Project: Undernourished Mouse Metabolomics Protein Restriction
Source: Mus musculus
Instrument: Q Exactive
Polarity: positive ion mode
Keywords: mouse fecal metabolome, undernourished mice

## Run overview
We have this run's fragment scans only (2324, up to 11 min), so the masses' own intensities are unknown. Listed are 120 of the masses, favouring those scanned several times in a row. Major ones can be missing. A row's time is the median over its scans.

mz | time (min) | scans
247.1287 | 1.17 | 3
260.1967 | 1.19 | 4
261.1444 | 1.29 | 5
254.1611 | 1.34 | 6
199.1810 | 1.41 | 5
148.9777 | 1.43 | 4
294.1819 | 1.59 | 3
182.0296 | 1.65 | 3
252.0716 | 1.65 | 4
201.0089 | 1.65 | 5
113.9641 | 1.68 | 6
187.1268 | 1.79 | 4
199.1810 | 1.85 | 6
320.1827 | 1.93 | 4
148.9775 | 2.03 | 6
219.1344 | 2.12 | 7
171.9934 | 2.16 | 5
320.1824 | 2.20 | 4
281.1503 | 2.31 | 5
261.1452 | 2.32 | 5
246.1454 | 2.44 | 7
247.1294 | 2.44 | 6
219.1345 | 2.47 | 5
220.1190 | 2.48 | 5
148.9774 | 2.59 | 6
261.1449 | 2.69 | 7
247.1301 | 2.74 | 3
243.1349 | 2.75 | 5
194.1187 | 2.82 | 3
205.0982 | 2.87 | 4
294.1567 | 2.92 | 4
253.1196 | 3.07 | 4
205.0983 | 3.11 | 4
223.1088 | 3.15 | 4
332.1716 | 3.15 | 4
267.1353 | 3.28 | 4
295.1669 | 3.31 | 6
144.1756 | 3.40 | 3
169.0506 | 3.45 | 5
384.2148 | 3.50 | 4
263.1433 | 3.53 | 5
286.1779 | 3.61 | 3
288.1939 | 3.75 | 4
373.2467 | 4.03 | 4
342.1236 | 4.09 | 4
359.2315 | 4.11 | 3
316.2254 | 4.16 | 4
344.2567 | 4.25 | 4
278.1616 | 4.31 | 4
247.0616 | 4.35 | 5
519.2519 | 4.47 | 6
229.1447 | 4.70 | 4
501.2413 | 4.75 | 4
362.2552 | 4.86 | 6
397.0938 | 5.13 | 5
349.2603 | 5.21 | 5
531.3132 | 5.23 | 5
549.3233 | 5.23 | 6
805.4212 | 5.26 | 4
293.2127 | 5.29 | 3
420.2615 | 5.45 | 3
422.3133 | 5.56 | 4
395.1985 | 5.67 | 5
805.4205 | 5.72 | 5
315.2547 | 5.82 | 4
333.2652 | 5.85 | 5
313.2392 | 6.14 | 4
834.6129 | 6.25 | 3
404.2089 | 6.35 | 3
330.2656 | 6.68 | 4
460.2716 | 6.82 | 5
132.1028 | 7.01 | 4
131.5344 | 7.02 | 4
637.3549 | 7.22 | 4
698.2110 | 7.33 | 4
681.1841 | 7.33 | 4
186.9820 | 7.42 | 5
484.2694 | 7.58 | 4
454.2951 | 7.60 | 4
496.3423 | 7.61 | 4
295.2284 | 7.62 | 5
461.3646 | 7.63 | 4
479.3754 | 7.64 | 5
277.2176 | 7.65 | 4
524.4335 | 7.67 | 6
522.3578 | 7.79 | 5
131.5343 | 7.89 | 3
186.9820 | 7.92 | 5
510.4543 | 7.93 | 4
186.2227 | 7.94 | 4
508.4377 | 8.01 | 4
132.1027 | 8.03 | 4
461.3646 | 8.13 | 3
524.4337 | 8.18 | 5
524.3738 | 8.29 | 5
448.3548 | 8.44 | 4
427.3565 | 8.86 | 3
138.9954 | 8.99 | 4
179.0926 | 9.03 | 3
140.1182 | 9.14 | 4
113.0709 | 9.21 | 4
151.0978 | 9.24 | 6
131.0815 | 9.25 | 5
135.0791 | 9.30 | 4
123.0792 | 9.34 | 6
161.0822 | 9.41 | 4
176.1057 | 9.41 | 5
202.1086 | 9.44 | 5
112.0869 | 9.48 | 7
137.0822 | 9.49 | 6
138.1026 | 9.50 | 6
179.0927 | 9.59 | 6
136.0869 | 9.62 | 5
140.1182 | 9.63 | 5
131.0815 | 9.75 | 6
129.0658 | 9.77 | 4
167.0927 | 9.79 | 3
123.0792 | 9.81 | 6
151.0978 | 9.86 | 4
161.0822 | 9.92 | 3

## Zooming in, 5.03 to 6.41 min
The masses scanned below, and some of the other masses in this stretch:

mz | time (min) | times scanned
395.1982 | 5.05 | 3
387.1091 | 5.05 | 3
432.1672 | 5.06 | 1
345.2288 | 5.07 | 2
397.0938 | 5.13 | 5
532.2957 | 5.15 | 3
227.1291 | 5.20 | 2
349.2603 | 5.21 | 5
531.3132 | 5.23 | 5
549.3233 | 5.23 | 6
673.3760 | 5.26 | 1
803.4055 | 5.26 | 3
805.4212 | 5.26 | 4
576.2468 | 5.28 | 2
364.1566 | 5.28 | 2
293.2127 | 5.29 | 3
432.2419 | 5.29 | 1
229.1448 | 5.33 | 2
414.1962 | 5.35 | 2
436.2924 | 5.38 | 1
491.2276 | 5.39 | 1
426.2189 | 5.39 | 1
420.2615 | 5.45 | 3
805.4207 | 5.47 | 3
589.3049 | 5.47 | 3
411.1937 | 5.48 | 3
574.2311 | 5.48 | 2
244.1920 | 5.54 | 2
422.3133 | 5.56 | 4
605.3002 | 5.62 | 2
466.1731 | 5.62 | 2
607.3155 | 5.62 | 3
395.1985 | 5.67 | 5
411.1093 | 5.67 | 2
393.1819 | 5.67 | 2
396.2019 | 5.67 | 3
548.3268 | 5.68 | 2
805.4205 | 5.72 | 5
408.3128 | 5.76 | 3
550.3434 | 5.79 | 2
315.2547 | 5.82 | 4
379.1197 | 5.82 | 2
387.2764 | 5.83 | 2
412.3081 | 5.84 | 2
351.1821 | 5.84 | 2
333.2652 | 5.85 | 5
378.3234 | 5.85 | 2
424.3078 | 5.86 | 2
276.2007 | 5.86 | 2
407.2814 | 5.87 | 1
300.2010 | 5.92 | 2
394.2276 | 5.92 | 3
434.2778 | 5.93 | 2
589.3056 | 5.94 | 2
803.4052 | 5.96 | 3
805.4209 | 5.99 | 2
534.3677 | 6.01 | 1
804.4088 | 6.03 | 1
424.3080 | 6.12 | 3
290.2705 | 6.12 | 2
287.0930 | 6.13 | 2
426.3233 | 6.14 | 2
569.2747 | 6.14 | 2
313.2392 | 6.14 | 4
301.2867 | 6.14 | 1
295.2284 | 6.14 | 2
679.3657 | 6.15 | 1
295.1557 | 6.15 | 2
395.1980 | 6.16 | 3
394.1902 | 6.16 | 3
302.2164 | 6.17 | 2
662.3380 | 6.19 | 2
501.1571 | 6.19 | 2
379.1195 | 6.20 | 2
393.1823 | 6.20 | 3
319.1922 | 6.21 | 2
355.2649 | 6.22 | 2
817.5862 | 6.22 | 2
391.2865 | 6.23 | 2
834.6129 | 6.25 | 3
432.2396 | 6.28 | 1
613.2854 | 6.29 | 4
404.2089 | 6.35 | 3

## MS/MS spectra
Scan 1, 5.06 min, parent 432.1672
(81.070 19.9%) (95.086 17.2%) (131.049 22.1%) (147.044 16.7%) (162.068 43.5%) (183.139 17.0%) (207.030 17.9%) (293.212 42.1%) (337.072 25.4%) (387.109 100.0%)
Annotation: Tentative composition C22H26NO8+. Confidence 0.52.

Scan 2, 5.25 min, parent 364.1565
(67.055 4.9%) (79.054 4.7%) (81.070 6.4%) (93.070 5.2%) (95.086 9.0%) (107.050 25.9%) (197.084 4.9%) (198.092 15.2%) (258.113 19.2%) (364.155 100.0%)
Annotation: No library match. Formula candidates: C22H22NO4+ 0.83. Fragments with one fitting formula: 107.050 C7H7O+, 95.086 C7H11+, 93.070 C7H9+, 81.070 C6H9+, 67.055 C5H7+.

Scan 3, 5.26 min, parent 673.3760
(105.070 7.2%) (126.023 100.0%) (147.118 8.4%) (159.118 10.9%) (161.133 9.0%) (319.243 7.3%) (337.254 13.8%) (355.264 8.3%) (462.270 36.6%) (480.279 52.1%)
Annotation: Tentative composition C33H57N2O10S+. Confidence 0.69.

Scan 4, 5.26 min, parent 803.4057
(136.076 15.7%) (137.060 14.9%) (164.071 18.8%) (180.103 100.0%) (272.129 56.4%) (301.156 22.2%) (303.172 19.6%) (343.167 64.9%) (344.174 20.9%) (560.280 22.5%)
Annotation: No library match. No confident formula. Fragments with one fitting formula: 136.076 C8H10NO+. Commonly read as 136.076 (tyrosine immonium), though other structures fit.

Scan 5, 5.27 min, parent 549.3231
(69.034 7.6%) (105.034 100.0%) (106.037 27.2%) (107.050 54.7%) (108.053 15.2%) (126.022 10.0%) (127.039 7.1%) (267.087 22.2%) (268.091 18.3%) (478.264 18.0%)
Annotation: Likely formula C26H45NO8S ([M+NH4]+, ion C26H49N2O8S+). Confidence 0.84. Likely class: Steroids and steroid derivatives. This scan alone may not settle the call.

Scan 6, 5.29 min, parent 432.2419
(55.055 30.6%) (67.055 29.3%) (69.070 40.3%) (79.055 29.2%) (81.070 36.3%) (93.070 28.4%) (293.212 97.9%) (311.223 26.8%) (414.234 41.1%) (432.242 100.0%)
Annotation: Tentative composition C21H38NO6S+. This scan alone may not settle the call. Confidence 0.66.

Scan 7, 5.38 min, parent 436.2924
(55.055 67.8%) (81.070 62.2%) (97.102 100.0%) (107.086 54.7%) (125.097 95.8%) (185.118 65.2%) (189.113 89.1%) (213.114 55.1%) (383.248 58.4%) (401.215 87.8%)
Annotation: Likely formula C21H38O8 ([M+NH4]+, ion C21H42NO8+). Confidence 0.88. Likely class: Fatty Acyls.

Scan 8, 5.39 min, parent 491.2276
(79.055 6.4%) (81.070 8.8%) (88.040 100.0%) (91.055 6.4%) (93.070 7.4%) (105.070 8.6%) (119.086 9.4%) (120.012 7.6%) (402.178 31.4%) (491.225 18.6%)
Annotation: Likely formula C22H38N2O6S2 ([M+H]+, ion C22H39N2O6S2+). Confidence 0.74.

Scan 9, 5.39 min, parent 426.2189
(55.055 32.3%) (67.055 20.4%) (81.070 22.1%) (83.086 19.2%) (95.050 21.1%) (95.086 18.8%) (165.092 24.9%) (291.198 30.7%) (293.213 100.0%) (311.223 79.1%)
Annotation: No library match. No confident formula. Fragments with one fitting formula: 95.050 C6H7O+, 83.086 C6H11+, 81.070 C6H9+, 67.055 C5H7+, 55.055 C4H7+.

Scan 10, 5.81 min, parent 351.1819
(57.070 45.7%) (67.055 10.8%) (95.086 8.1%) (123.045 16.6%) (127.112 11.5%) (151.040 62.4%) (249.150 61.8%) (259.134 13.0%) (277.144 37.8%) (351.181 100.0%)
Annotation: Likely formula C19H26O6 ([M+H]+, ion C19H27O6+). Confidence 0.77. Likely class: Organooxygen compounds.

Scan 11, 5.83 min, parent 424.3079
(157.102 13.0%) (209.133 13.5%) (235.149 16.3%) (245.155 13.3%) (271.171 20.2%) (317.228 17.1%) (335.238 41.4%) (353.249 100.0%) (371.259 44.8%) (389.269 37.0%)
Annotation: Tentatively 7-Ketodeoxycholic acid, CC(CCC(=O)O)C1CCC2C3C(=O)CC4CC(O)CCC4(C)C3CC(O)C12C (C24H38O5, [M+NH4]+). Confidence 0.65. Likely class: Steroids and steroid derivatives.
Structure candidates for C24H38O5 [M+NH4]+, most likely first: 7-Ketodeoxycholic acid, CC(CCC(=O)O)C1CCC2C3C(=O)CC4CC(O)CCC4(C)C3CC(O)C12C, p=0.65; none of these, p=0.35

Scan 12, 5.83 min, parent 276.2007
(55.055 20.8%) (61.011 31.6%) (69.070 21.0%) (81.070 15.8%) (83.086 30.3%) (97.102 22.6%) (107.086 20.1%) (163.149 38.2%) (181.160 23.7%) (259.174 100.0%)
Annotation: Tentative composition C14H30NO2S+. This scan alone may not settle the call. Confidence 0.74.
Structure candidates for C14H26O2S [M+NH4]+, most likely first: CCCCCCCCCC1CC(=O)OCCS1 (in silico), p=0.10; none of these, p=0.90

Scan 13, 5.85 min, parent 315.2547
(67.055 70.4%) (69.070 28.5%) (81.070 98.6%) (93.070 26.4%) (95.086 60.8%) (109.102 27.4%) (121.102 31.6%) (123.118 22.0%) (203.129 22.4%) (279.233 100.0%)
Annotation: Tentatively the lipid FA 18:1;O2 (C18H34O4, [M+H]+). Confidence 0.55.

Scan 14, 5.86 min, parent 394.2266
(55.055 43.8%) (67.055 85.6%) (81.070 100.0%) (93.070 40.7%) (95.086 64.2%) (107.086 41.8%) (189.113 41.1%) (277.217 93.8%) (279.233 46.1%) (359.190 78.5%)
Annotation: Likely formula C18H32O6S ([M+NH4]+, ion C18H36NO6S+). Confidence 0.89.

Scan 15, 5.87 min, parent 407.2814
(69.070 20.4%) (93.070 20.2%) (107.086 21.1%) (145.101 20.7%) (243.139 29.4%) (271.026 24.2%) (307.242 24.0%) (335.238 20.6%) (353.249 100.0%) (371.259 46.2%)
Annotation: Appears at about the same time as scan 11, and the two masses fit one molecule, C24H38O5, as [M+NH4]+ there and [M+H]+ here. Without that clue: Formula C24H38O5, ion [M+H]+. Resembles 3-alpha-7-beta-12-keto (CC(CCC(=O)O)C1CCC2C3C(O)CC4CC(O)CCC4(C)C3CC(=O)C12C) but not peak for peak; possibly an isomer. (Steroids and steroid derivatives)

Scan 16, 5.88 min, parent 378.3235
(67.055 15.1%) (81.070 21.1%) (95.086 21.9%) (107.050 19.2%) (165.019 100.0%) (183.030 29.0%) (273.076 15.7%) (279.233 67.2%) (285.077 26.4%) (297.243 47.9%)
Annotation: Tentative composition C20H44NO5+. This ion alone may not settle the call. Confidence 0.72.

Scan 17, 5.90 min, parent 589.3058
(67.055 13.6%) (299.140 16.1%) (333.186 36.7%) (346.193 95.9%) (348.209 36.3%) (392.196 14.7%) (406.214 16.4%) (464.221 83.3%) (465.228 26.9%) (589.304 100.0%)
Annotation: Likely formula C33H40N4O6 ([M+H]+, ion C33H41N4O6+). Confidence 0.80. Likely class: Tetrapyrroles and derivatives.
Structure candidates for C33H40N4O6 [M+H]+, most likely first: CC=C1C(=CC2=NC(=Cc3[nH]c(CC4NC(=O)C(CC)=C4C)c(C)c3CCC(=O)O)C(CCC(=O)O)=C2C)NC(=O)C1C (in silico), p=0.10; none of these, p=0.90

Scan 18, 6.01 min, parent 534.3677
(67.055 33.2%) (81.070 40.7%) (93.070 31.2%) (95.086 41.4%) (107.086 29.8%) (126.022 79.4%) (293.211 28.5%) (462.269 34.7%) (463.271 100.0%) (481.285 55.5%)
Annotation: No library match. No confident formula. Fragments with one fitting formula: 107.086 C8H11+, 95.086 C7H11+, 93.070 C7H9+, 81.070 C6H9+, 67.055 C5H7+.

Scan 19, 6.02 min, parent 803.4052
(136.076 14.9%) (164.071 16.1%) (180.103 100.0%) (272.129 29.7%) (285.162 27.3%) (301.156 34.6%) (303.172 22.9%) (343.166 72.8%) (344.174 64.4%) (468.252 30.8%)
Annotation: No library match. No confident formula. Fragments with one fitting formula: 136.076 C8H10NO+.

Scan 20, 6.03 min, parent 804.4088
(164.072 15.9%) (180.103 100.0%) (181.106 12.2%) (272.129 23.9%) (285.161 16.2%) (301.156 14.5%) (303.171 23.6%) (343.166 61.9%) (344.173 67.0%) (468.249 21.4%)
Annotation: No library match. No confident formula.

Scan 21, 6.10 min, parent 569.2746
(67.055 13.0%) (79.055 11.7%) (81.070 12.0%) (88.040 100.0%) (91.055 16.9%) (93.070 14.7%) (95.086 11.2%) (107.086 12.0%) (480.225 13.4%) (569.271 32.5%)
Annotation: Likely formula C28H44N2O6S2 ([M+H]+, ion C28H45N2O6S2+). Confidence 0.78.

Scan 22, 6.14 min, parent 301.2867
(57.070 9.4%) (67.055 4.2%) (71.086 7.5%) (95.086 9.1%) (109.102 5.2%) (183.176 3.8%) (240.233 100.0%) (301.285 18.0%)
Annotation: Likely lauramidopropyl dimethylamine oxide, CCCCCCCCCCCC(=O)NCCC[N+](C)(C)[O-] or a close isomer (C17H36N2O2, [M+H]+). Confidence 0.76. Likely class: Fatty Acyls.

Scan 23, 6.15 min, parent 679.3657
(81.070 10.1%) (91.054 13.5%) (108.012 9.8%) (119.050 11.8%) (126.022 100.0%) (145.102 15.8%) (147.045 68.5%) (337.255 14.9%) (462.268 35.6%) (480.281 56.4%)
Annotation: Likely formula C35H51NO9S ([M+NH4]+, ion C35H55N2O9S+). Confidence 0.86. Likely class: Steroids and steroid derivatives.
Structure candidates for C35H51NO9S [M+NH4]+, most likely first: CC(CCC(=O)NCCS(=O)(=O)O)C1CCC2C3C(O)C(O)C4CC(OC(=O)C=Cc5ccc(O)cc5)CCC4(C)C3CCC12C (in silico), p=0.11; none of these, p=0.89

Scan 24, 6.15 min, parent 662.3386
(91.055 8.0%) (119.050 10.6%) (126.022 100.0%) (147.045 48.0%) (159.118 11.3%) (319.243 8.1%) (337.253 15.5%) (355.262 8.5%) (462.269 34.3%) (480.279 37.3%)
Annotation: Comes out with scan 23, and together they fit one molecule, C35H51NO9S, as [M+NH4]+ there and [M+H]+ here. So this ion is probably C35H52NO9S+.

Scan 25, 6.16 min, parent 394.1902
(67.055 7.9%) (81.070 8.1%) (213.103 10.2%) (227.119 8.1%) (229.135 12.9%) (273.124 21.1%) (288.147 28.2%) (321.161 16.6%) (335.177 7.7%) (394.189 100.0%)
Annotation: Likely metal adduct ion. Confidence 0.58.

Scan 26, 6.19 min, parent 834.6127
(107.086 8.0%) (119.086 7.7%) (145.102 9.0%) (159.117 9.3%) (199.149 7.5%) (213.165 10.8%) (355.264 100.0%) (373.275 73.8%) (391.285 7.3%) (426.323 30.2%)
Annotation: Tentatively cholic acid, CC(CCC(=O)O)C1CCC2C3C(O)CC4CC(O)CCC4(C)C3CC(O)C12C (C24H40O5, [2M+NH4]+). Confidence 0.53. Likely class: Steroids and steroid derivatives. This ion alone may not settle the call.

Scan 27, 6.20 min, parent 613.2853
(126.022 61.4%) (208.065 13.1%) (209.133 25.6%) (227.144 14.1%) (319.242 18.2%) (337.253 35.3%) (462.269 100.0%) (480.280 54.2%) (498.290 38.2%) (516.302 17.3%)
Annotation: Ion formula C26H49N2O10S2+; adduct and structure open. Confidence 0.97. Likely class: Steroids and steroid derivatives.

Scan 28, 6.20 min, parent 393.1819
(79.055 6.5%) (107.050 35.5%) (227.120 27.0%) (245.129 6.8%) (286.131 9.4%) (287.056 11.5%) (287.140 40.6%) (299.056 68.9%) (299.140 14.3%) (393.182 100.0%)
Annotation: Tentative composition C23H25N2O4+. This scan alone may not settle the call. Confidence 0.74.

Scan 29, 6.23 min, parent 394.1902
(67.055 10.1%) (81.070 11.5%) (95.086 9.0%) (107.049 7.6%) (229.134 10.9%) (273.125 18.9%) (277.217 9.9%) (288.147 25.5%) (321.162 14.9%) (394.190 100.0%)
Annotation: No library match. No confident formula. Fragments with one fitting formula: 107.049 C7H7O+, 95.086 C7H11+, 81.070 C6H9+, 67.055 C5H7+.

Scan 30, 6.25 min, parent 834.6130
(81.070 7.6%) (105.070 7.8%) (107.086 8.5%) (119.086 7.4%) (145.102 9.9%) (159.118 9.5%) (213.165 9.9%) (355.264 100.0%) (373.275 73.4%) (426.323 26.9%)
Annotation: Tentatively cholic acid, CC(CCC(=O)O)C1CCC2C3C(O)CC4CC(O)CCC4(C)C3CC(O)C12C (C24H40O5, [2M+NH4]+). Confidence 0.53. Likely class: Steroids and steroid derivatives. This ion alone may not settle the call.

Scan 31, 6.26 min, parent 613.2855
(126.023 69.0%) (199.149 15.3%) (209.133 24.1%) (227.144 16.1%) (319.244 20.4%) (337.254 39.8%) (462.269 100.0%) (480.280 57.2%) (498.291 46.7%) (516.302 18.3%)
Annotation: [M+NH4]+ of C26H45NO10S2; a weak lead is 3-Sulfocholyltaurine, CC(CCC(=O)NCCS(=O)(=O)O)C1CCC2C3C(O)CC4CC(OS(=O)(=O)O)CCC4(C)C3CC(O)C12C or something close to it. Confidence 0.52. Likely class: Steroids and steroid derivatives.
Structure candidates for C26H45NO10S2 [M+NH4]+, most likely first: 3-Sulfocholyltaurine, CC(CCC(=O)NCCS(=O)(=O)O)C1CCC2C3C(O)CC4CC(OS(=O)(=O)O)CCC4(C)C3CC(O)C12C, p=0.26; CC(CCC(=O)NCCS(=O)(=O)O)C1CCC2C3C(OS(=O)(=O)O)CC4CC(O)CCC4(C)C3CC(O)C12C, p=0.16; none of these, p=0.58

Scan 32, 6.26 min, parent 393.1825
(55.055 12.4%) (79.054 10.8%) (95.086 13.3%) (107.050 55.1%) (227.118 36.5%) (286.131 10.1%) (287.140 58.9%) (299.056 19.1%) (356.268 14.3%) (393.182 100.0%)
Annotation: Tentative composition C23H25N2O4+. This scan alone may not settle the call. Confidence 0.74.

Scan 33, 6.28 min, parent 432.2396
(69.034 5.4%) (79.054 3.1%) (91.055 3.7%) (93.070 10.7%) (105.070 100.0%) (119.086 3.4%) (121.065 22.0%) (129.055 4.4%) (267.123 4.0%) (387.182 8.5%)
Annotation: Tentative composition C24H34NO6+. Confidence 0.85.

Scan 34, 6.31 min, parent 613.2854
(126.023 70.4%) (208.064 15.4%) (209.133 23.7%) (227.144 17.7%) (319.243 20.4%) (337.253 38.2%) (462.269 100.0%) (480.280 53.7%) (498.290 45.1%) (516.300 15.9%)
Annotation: [M+NH4]+ of C26H45NO10S2; a weak lead is 3-Sulfocholyltaurine, CC(CCC(=O)NCCS(=O)(=O)O)C1CCC2C3C(O)CC4CC(OS(=O)(=O)O)CCC4(C)C3CC(O)C12C or something close to it. Confidence 0.52. Likely class: Steroids and steroid derivatives.
Structure candidates for C26H45NO10S2 [M+NH4]+, most likely first: 3-Sulfocholyltaurine, CC(CCC(=O)NCCS(=O)(=O)O)C1CCC2C3C(O)CC4CC(OS(=O)(=O)O)CCC4(C)C3CC(O)C12C, p=0.26; CC(CCC(=O)NCCS(=O)(=O)O)C1CCC2C3C(OS(=O)(=O)O)CC4CC(O)CCC4(C)C3CC(O)C12C, p=0.16; none of these, p=0.58

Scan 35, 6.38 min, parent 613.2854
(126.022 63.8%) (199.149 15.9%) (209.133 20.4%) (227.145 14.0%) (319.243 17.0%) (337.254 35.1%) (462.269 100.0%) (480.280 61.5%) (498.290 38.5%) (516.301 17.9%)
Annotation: [M+NH4]+ of C26H45NO10S2; a weak lead is 3-Sulfocholyltaurine, CC(CCC(=O)NCCS(=O)(=O)O)C1CCC2C3C(O)CC4CC(OS(=O)(=O)O)CCC4(C)C3CC(O)C12C or something close to it. Confidence 0.52. Likely class: Steroids and steroid derivatives.
Structure candidates for C26H45NO10S2 [M+NH4]+, most likely first: 3-Sulfocholyltaurine, CC(CCC(=O)NCCS(=O)(=O)O)C1CCC2C3C(O)CC4CC(OS(=O)(=O)O)CCC4(C)C3CC(O)C12C, p=0.26; CC(CCC(=O)NCCS(=O)(=O)O)C1CCC2C3C(OS(=O)(=O)O)CC4CC(O)CCC4(C)C3CC(O)C12C, p=0.16; none of these, p=0.58

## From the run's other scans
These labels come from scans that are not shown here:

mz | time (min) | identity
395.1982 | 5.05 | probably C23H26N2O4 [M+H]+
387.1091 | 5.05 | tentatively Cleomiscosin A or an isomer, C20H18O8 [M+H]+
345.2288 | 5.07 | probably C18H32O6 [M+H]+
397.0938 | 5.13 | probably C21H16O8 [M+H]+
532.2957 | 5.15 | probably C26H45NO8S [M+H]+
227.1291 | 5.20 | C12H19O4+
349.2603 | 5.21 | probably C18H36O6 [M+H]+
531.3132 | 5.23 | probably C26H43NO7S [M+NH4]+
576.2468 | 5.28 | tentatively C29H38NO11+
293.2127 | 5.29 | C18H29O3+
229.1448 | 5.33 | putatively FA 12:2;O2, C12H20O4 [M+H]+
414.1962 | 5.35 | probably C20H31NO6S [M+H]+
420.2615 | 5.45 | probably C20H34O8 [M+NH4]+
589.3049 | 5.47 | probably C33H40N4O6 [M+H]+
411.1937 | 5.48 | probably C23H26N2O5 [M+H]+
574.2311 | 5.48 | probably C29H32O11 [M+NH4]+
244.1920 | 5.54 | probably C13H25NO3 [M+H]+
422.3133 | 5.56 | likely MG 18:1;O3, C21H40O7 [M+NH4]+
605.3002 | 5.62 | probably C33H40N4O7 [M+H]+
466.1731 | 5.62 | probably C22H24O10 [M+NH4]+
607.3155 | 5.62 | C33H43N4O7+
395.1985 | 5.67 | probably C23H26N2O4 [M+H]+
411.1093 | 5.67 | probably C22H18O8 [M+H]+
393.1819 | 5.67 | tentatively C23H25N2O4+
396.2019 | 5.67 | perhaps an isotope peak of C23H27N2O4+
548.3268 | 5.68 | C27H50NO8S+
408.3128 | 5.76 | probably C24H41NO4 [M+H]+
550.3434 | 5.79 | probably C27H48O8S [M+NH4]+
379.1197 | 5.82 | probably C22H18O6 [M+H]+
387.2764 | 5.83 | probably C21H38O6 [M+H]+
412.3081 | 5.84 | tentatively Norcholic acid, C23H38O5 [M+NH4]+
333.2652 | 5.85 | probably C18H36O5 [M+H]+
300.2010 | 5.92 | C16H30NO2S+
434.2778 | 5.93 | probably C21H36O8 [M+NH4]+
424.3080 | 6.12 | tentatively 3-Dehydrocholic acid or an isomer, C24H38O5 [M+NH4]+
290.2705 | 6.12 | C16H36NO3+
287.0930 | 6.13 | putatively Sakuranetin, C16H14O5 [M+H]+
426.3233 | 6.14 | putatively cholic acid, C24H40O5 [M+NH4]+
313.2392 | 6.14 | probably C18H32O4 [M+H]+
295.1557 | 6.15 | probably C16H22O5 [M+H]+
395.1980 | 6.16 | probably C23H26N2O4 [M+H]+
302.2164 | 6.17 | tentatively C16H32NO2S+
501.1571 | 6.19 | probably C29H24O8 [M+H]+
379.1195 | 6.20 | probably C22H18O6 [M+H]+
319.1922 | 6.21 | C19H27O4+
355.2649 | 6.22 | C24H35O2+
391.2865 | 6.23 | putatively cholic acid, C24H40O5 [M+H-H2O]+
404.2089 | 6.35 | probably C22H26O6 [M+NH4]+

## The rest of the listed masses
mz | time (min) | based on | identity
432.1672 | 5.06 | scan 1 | tentatively C22H26NO8+
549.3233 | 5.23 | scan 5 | probably C26H45NO8S [M+NH4]+
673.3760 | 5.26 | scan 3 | tentatively C33H57N2O10S+
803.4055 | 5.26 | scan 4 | unknown
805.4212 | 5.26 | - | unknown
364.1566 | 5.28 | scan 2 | unknown
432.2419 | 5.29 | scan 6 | tentatively C21H38NO6S+
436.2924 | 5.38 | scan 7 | probably C21H38O8 [M+NH4]+
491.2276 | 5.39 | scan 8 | probably C22H38N2O6S2 [M+H]+
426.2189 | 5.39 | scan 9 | unknown
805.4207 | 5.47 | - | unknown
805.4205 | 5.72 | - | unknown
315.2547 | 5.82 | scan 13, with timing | tentatively FA 18:1;O2, C18H34O4 [M+H]+, though it may just be [M+H-H2O]+ of the molecule that gives 333.2652 (C18H36O5)
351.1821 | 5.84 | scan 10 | probably C19H26O6 [M+H]+
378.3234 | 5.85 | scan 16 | tentatively C20H44NO5+
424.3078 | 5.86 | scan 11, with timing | tentatively 7-Ketodeoxycholic acid, C24H38O5 [M+NH4]+, though it may just be [M+NH4]+ of the molecule that gives 407.2814 (tentatively 3-alpha-7-beta-12-keto or an isomer)
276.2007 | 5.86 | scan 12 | tentatively C14H30NO2S+
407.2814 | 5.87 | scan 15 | tentatively 3-alpha-7-beta-12-keto or an isomer, C24H38O5 [M+H]+
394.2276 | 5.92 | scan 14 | probably C18H32O6S [M+NH4]+
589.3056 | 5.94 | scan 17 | probably C33H40N4O6 [M+H]+
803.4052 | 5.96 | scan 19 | unknown
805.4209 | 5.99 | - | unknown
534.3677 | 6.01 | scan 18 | unknown
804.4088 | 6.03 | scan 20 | unknown
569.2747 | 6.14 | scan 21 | probably C28H44N2O6S2 [M+H]+
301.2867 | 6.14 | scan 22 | likely lauramidopropyl dimethylamine oxide or an isomer, C17H36N2O2 [M+H]+, usually a lab contaminant
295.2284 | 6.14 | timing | probably [M+H-H2O]+ of the molecule that gives 313.2392 (C18H32O4)
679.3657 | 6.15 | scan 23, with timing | probably [M+NH4]+ of the molecule that gives 662.3380 (C35H51NO9S)
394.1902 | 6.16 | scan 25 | probably a metal adduct ion
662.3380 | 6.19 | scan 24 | probably C35H51NO9S [M+H]+
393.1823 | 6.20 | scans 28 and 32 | tentatively C23H25N2O4+
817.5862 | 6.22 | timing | probably [2M+H]+ of the molecule that gives 426.3233 (putatively cholic acid)
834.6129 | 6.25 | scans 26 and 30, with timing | probably [2M+NH4]+ of the molecule that gives 391.2865 (putatively cholic acid)
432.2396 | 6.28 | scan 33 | tentatively C24H34NO6+
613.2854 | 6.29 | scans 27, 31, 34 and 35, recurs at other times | tentatively 3-Sulfocholyltaurine or an isomer, C26H45NO10S2 [M+NH4]+ (perhaps background, or a peak's tail)

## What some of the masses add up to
- At 6.14 min, 2 masses probably come from one molecule, putatively cholic acid (C24H40O5): 426.3233 [M+NH4]+ and 817.5862 [2M+H]+.
- At 6.14 min, 2 masses probably come from one molecule, C18H32O4: 313.2392 [M+H]+ and 295.2284 [M+H-H2O]+.
- At 6.19 min, 2 masses probably come from one molecule, C35H51NO9S: 662.3380 [M+H]+ and 679.3657 [M+NH4]+.
- At 6.23 min, 2 masses probably come from one molecule, putatively cholic acid (C24H40O5): 391.2865 [M+H-H2O]+ and 834.6129 [2M+NH4]+.